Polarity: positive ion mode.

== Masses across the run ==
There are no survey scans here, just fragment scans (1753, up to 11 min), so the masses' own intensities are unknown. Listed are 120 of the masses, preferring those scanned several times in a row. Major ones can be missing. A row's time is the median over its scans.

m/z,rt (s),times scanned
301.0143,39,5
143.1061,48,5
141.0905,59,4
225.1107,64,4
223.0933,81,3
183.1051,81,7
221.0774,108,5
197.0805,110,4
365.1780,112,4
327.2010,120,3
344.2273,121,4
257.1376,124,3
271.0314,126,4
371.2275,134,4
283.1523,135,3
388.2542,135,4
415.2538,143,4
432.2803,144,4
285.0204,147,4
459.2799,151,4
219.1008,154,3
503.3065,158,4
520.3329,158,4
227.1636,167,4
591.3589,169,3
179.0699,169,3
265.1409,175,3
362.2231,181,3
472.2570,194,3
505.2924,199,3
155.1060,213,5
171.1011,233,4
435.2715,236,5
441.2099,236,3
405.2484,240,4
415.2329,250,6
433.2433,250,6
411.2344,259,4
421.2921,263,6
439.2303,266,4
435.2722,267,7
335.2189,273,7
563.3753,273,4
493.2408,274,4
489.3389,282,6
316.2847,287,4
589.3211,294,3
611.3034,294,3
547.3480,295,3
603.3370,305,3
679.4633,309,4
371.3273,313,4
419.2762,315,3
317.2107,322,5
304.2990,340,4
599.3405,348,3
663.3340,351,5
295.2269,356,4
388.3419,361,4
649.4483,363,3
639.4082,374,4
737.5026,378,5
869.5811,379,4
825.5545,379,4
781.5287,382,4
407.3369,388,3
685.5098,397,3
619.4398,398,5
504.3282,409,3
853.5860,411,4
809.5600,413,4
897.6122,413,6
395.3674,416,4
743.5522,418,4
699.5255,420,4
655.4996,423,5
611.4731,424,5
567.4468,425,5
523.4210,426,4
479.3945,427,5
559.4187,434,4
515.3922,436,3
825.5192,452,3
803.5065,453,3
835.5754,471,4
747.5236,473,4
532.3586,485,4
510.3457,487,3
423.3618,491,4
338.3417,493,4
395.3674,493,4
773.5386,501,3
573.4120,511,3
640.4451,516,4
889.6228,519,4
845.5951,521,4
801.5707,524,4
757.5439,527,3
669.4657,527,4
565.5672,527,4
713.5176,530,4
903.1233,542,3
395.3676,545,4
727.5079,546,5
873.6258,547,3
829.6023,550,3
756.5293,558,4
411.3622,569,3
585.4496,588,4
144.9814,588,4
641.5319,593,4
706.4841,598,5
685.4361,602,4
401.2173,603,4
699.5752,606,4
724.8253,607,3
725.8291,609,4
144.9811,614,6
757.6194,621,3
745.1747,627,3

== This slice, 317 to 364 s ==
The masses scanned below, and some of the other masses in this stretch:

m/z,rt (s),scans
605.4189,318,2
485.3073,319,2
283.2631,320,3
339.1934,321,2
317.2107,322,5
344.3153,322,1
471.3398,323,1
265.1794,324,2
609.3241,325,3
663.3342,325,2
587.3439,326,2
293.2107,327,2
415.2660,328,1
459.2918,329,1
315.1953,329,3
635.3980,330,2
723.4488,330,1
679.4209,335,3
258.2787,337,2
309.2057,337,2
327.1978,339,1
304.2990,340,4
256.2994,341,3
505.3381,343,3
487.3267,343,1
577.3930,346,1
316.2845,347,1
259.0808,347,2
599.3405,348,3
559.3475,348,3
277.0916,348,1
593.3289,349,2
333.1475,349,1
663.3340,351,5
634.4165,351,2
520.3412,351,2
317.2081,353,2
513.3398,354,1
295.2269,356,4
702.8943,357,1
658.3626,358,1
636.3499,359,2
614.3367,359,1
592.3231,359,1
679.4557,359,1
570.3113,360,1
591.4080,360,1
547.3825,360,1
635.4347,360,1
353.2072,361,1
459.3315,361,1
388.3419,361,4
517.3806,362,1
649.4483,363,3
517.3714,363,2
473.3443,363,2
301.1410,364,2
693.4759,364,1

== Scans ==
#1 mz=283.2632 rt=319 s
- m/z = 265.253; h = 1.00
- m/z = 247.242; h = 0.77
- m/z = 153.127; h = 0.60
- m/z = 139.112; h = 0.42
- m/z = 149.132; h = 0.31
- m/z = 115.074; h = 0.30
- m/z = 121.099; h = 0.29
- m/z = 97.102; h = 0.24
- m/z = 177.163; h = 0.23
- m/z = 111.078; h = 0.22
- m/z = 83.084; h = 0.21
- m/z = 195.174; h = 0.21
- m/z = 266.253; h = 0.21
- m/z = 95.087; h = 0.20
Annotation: Ion formula C18H35O2+; adduct and structure open. This scan alone may not settle the call.
Fragment ions:
  247.242 = C18H31+ loss of 2 H2O
  195.174 = C13H23O+ loss of C5H12O
  153.127 = C10H17O+
  149.132 = C11H17+
  115.074 = C6H11O2+
  97.102 = C7H13+
  83.084 = C6H11+

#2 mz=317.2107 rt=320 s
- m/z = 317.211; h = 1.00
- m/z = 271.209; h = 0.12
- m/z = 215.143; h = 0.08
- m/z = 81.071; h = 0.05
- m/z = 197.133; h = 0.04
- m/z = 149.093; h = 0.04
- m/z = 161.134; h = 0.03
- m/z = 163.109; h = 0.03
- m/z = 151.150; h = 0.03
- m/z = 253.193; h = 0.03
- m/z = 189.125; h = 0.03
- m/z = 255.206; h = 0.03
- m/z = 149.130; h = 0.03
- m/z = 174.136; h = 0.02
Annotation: Ion formula C20H29O3+; adduct and structure open.

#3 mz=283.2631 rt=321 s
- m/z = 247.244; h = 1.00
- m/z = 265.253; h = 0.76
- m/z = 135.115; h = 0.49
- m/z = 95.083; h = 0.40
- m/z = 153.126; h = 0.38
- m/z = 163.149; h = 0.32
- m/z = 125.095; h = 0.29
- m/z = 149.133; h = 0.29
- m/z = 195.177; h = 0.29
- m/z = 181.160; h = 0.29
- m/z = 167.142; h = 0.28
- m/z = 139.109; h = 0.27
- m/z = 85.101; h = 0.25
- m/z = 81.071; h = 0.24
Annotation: Ion formula C18H35O2+; adduct and structure open.

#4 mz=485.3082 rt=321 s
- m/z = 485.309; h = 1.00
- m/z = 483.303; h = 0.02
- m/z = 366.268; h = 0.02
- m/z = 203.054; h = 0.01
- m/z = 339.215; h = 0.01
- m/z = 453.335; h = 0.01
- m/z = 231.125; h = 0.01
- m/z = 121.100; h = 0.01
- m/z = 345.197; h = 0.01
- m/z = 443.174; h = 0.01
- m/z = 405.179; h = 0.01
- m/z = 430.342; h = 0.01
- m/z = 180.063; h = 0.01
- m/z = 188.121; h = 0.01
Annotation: Ion formula probably C24H46NaO8+. This ion alone may not settle the call.

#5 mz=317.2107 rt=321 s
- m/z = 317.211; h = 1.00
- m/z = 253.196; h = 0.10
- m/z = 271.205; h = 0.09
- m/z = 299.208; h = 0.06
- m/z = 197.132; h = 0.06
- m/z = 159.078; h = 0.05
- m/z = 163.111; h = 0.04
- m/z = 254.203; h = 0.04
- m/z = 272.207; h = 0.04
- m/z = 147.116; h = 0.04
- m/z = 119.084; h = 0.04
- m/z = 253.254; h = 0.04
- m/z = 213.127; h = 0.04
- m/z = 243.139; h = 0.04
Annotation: Ion formula C20H29O3+; adduct and structure open.

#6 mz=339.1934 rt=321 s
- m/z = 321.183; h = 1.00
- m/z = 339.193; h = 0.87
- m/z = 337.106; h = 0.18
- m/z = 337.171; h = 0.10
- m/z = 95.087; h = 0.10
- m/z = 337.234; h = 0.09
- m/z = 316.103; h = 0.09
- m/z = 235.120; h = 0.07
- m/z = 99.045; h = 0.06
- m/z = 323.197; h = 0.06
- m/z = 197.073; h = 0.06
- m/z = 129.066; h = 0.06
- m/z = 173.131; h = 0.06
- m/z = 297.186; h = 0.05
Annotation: Likely formula C20H28O3 ([M+Na]+, ion C20H28NaO3+). Class: Prenol lipids.
Fragment ions:
  339.193 = C20H28NaO3+ precursor
  321.183 = C20H26NaO2+ loss of H2O
Candidates for C20H28O3 [M+Na]+, with the chance of each:
  CC(C)(O)c1ccc2c(c1)CCC1C(C)(C(=O)O)CCCC21C 0.39
  CC(C)c1ccc2c(c1)C(O)CC1C(C)(C(=O)O)CCCC21C 0.10
  other 0.51

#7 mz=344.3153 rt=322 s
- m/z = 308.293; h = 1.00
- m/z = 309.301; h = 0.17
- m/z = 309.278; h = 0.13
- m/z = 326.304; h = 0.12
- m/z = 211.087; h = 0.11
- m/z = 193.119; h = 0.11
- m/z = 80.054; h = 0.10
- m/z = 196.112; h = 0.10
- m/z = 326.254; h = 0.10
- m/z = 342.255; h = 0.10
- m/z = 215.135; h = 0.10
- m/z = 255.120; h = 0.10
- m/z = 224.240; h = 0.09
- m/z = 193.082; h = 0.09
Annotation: Ion formula C20H42NO3+; adduct and structure open.
Fragment ions:
  326.304 = C20H40NO2+ loss of H2O
  309.278 = C20H37O2+ loss of H2O + NH3
  308.293 = C20H38NO+ loss of 2 H2O

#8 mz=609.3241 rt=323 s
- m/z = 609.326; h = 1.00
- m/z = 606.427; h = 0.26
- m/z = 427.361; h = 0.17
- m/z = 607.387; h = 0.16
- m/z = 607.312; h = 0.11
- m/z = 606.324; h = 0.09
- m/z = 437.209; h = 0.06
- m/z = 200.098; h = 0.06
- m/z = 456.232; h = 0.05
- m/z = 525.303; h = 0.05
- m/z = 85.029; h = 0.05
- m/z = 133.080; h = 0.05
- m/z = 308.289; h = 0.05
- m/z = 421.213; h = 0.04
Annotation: Ion formula probably C30H50NaO11+. This ion alone may not settle the call.

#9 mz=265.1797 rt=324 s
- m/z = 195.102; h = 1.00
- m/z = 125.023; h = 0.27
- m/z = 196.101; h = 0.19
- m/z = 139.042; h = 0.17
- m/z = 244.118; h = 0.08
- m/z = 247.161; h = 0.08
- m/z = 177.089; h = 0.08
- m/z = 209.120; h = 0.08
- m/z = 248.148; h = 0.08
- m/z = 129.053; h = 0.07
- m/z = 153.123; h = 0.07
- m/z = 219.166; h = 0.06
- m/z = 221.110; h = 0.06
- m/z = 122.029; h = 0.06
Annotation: Ion formula probably C16H25O3+.
Fragment ions:
  195.102 = C11H15O3+ loss of C5H10
  125.023 = C6H5O3+
Candidates for C16H24O3 [M+H]+, with the chance of each:
  pentyl 4-butoxybenzoate, CCCCCOC(=O)c1ccc(OCCCC)cc1 0.13
  other 0.87

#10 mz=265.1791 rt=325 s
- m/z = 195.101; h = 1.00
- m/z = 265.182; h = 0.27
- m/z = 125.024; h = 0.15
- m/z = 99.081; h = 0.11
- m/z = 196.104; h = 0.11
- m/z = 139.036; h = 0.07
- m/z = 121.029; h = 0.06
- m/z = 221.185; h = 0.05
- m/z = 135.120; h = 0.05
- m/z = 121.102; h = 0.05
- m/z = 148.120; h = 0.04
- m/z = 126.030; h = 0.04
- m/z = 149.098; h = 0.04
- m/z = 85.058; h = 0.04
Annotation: Ion formula probably C16H25O3+.
Fragment ions:
  195.101 = C11H15O3+ loss of C5H10
  121.029 = C7H5O2+
  99.081 = C6H11O+

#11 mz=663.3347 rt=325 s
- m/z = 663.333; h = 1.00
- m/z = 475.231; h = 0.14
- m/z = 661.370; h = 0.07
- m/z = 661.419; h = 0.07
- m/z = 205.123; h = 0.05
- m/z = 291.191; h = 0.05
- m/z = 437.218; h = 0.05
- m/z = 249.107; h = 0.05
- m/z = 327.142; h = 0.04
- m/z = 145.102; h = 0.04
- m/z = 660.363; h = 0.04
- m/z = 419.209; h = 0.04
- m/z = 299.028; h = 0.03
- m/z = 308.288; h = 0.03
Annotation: Ion formula probably C33H52NaO12+. This scan alone may not settle the call.

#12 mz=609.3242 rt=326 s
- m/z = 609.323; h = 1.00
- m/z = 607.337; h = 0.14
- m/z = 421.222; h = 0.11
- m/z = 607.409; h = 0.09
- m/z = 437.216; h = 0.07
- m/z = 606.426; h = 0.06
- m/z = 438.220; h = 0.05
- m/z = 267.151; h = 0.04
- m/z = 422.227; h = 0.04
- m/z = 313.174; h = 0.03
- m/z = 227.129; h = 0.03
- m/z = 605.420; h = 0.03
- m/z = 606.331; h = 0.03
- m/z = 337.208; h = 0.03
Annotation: Ion formula probably C30H50NaO11+. This ion alone may not settle the call.

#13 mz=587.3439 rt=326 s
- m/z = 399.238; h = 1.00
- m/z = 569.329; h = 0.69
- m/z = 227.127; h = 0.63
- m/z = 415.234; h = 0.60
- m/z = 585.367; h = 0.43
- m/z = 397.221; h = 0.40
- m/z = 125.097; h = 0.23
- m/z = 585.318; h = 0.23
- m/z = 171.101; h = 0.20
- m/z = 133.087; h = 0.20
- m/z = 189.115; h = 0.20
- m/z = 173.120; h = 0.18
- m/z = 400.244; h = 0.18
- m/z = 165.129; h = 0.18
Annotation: Ion formula probably C30H51O11+. This scan alone may not settle the call.

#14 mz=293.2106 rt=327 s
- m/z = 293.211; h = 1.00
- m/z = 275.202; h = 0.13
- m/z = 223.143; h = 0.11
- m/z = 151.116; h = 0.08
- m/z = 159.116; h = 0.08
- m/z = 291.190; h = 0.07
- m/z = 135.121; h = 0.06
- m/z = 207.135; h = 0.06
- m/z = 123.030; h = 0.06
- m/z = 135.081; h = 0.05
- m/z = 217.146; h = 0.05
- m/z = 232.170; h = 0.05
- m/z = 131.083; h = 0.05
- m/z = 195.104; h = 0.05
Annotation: Ion formula C18H29O3+; adduct and structure open. This scan alone may not settle the call.

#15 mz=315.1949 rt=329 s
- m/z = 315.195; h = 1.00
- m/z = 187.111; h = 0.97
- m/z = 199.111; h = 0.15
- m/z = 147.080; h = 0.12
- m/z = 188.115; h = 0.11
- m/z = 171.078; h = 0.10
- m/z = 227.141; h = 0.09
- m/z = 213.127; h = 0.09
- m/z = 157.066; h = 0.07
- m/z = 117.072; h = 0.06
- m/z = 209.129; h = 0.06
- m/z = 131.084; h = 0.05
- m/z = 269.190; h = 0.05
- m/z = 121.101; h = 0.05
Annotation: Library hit: 1,4a-dimethyl-9-oxo-7-propan-2-yl-3,4,10,10a-tetrahydro-2H-phenanthrene-1-carboxylic acid; C20H26O3; [M+H]+; CC(C)c1ccc2c(c1)C(=O)CC1C(C)(C(=O)O)CCCC21C. No standard was run, so an isomer is possible. Compound class: Lipids and lipid-like molecules / Prenol lipids.
Fragment ions:
  315.195 = C20H27O3+ precursor
  269.190 = C19H25O+ loss of CH2O2
  213.127 = C15H17O+
  199.111 = C14H15O+
  187.111 = C13H15O+
  147.080 = C10H11O+
  131.084 = C10H11+

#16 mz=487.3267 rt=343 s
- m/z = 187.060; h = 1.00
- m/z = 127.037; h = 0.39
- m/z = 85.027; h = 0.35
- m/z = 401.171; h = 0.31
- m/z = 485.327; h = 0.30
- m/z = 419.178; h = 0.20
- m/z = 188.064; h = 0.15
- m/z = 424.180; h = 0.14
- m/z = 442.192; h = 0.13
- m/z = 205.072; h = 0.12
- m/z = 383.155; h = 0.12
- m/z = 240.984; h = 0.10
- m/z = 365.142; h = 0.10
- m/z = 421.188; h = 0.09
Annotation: Ion formula probably C26H47O8+. Some main peaks are unassigned, so the spectrum may be mixed.

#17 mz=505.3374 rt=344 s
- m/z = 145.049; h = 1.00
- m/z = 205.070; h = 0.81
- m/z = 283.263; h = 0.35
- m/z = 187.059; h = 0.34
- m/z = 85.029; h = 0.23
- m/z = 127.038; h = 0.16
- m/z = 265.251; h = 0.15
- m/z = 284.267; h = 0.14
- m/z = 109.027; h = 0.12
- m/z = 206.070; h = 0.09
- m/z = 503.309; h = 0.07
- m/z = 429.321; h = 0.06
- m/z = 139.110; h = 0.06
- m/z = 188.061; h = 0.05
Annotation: Likely formula C26H48O9 ([M+H]+, ion C26H49O9+). Class: Fatty Acyls.
Fragment ions:
  429.321 = C24H45O6+ loss of C2H4O3
  283.263 = C18H35O2+
  265.251 = C18H33O+
  205.070 = C8H13O6+
  187.059 = C8H11O5+
  145.049 = C6H9O4+
  127.038 = C6H7O3+
  85.029 = C4H5O2+

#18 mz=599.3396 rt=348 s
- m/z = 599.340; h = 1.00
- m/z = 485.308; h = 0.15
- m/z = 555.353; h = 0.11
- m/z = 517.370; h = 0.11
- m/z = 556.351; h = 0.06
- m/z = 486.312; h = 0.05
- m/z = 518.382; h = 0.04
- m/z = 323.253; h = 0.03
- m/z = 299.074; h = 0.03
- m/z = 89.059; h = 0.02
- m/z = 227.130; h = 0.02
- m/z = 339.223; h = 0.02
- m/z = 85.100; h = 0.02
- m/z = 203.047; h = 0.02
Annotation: Small ions: 89.059 C4H9O2+. No confident formula. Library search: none.

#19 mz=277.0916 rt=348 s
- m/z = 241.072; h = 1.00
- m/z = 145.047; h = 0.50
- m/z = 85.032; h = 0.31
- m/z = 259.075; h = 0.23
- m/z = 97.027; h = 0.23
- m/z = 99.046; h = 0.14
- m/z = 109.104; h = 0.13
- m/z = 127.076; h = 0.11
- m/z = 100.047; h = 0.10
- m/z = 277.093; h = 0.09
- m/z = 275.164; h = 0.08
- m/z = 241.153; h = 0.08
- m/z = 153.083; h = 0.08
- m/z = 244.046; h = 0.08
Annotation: Ion formula probably C11H17O8+. This scan alone may not settle the call.

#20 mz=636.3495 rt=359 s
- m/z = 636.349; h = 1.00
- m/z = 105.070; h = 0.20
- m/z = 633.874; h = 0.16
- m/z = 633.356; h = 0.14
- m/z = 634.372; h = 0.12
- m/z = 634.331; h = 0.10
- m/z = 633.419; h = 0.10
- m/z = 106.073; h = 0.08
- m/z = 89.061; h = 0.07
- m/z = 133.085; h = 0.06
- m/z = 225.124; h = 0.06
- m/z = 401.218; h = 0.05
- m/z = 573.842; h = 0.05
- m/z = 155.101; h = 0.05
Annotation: Small ions: 105.070 C8H9+. No confident formula. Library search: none.

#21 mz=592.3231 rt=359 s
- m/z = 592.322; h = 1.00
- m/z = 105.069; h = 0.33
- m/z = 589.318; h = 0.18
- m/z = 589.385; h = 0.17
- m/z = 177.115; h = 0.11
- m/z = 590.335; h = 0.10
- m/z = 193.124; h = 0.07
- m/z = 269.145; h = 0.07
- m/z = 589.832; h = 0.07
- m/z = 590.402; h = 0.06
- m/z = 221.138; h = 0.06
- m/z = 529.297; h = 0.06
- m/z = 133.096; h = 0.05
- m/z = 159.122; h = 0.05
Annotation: Small ions: 105.069 C8H9+. No confident formula. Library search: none.

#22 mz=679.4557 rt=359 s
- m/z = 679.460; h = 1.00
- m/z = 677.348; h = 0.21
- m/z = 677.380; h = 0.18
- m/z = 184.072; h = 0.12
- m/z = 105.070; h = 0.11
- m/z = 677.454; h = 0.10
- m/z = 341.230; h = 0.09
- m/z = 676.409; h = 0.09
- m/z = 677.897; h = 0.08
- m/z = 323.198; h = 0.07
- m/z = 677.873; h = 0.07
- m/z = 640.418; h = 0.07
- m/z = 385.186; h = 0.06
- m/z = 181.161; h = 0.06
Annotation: Small ions: 105.070 C8H9+. No confident formula. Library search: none.

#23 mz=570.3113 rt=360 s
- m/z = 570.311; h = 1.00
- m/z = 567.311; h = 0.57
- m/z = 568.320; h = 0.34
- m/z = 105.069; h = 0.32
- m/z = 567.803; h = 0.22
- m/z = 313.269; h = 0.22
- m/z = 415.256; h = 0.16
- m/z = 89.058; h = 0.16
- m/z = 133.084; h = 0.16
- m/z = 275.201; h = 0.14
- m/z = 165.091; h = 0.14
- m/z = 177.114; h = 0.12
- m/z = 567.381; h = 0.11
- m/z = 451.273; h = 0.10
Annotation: Small ions: 165.091 C10H13O2+, 105.069 C8H9+. No confident formula. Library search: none.

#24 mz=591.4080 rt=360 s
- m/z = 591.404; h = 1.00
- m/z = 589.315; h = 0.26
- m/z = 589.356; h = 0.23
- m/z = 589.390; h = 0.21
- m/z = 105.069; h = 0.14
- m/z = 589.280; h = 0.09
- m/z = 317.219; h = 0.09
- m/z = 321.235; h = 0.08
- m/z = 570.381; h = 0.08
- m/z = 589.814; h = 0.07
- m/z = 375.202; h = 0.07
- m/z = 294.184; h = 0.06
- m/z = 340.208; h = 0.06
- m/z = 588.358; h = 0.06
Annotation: Ion formula C29H60NaO10+; adduct and structure open. This ion alone may not settle the call.

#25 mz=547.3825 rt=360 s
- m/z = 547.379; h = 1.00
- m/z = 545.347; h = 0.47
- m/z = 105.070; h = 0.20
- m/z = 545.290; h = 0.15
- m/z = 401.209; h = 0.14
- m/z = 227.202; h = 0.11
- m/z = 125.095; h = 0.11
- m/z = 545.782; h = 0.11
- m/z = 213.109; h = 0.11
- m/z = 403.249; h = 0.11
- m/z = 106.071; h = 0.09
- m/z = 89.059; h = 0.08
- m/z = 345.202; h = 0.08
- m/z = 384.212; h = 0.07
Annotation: Ion formula probably C27H56NaO9+. This ion alone may not settle the call.

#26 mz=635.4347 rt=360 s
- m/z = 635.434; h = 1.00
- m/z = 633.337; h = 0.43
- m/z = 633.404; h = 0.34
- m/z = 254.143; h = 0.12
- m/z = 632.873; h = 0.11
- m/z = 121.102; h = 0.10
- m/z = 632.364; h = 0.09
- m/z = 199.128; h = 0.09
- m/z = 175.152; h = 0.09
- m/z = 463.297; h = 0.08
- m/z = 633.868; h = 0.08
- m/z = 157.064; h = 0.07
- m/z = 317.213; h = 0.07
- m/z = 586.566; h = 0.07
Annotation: Ion formula C31H64NaO11+; adduct and structure open. This ion alone may not settle the call.

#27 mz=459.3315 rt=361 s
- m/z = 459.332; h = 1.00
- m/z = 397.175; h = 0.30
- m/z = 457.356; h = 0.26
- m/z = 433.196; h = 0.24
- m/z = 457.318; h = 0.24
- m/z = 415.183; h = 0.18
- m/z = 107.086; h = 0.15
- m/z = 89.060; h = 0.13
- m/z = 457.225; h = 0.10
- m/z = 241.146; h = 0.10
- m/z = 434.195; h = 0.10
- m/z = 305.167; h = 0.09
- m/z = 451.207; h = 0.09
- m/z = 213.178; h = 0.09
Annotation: Small ions: 107.086 C8H11+, 89.060 C4H9O2+. Commonly read as 89.060 (polyethylene glycol unit), though other structures fit. No confident formula. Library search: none.

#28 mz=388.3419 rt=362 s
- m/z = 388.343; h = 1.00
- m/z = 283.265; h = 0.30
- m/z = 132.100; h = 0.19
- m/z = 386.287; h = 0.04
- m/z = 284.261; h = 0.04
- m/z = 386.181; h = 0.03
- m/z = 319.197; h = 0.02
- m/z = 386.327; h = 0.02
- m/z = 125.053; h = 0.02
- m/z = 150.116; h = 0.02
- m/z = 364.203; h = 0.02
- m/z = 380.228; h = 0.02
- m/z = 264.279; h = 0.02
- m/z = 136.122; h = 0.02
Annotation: Ion formula probably C22H46NO4+. This scan alone may not settle the call.

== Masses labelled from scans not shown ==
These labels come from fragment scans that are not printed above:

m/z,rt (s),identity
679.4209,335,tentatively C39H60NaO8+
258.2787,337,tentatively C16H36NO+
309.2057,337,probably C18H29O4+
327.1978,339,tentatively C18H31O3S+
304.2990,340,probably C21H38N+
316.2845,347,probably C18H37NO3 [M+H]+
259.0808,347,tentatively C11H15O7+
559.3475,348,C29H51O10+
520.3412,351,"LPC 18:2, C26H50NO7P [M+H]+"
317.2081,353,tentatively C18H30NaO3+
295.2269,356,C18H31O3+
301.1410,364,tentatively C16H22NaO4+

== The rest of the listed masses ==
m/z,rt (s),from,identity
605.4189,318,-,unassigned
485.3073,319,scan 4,tentatively C24H46NaO8+
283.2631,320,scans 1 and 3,probably C18H35O2+
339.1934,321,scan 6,probably C20H28O3 [M+Na]+
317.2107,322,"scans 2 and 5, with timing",probably [M+H]+ of the molecule that gives 339.1934 (C20H28O3)
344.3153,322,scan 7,C20H42NO3+
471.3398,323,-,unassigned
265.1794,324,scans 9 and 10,tentatively C16H25O3+
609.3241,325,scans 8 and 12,tentatively C30H50NaO11+
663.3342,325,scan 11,tentatively C33H52NaO12+
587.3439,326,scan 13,tentatively C30H51O11+
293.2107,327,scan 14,probably C18H29O3+
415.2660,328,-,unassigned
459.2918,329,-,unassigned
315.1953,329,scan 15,"putatively 1,4a-dimethyl-9-oxo-7-propan-2-yl-3,4,10,10a-tetrahydro-2H-phenanthrene-1-carboxylic acid, C20H26O3 [M+H]+"
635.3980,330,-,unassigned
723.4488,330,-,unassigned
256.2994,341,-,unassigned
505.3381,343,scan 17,probably C26H48O9 [M+H]+
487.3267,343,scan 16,tentatively C26H47O8+ (the spectrum may be mixed)
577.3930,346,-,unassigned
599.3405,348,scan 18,unassigned
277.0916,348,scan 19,tentatively C11H17O8+
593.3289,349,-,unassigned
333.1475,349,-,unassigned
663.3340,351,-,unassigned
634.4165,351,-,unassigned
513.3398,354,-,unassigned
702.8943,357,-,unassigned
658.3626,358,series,"probably a PEG-type polymer or detergent, in a series 44.026 Da apart in neutral mass"
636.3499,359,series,"probably a PEG-type polymer or detergent, in a series 44.026 Da apart in neutral mass"
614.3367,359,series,"probably a PEG-type polymer or detergent, in a series 44.026 Da apart in neutral mass"
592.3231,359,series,"probably a PEG-type polymer or detergent, in a series 44.026 Da apart in neutral mass"
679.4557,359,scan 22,unassigned
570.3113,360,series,"probably a PEG-type polymer or detergent, in a series 44.026 Da apart in neutral mass"
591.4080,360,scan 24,probably C29H60NaO10+
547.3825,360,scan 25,tentatively C27H56NaO9+
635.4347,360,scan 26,probably C31H64NaO11+
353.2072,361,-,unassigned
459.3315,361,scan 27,unassigned
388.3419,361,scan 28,tentatively C22H46NO4+
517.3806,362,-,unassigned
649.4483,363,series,"probably a PEG-type polymer or detergent, in a series 44.026 Da apart in neutral mass"
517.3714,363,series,"probably a PEG-type polymer or detergent, in a series 44.026 Da apart in neutral mass"
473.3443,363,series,"probably a PEG-type polymer or detergent, in a series 44.026 Da apart in neutral mass"
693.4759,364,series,"probably a PEG-type polymer or detergent, in a series 44.026 Da apart in neutral mass"

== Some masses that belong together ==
- At 321 s, 2 masses probably come from one molecule, C20H28O3: 339.1934 [M+Na]+ and 317.2107 [M+H]+.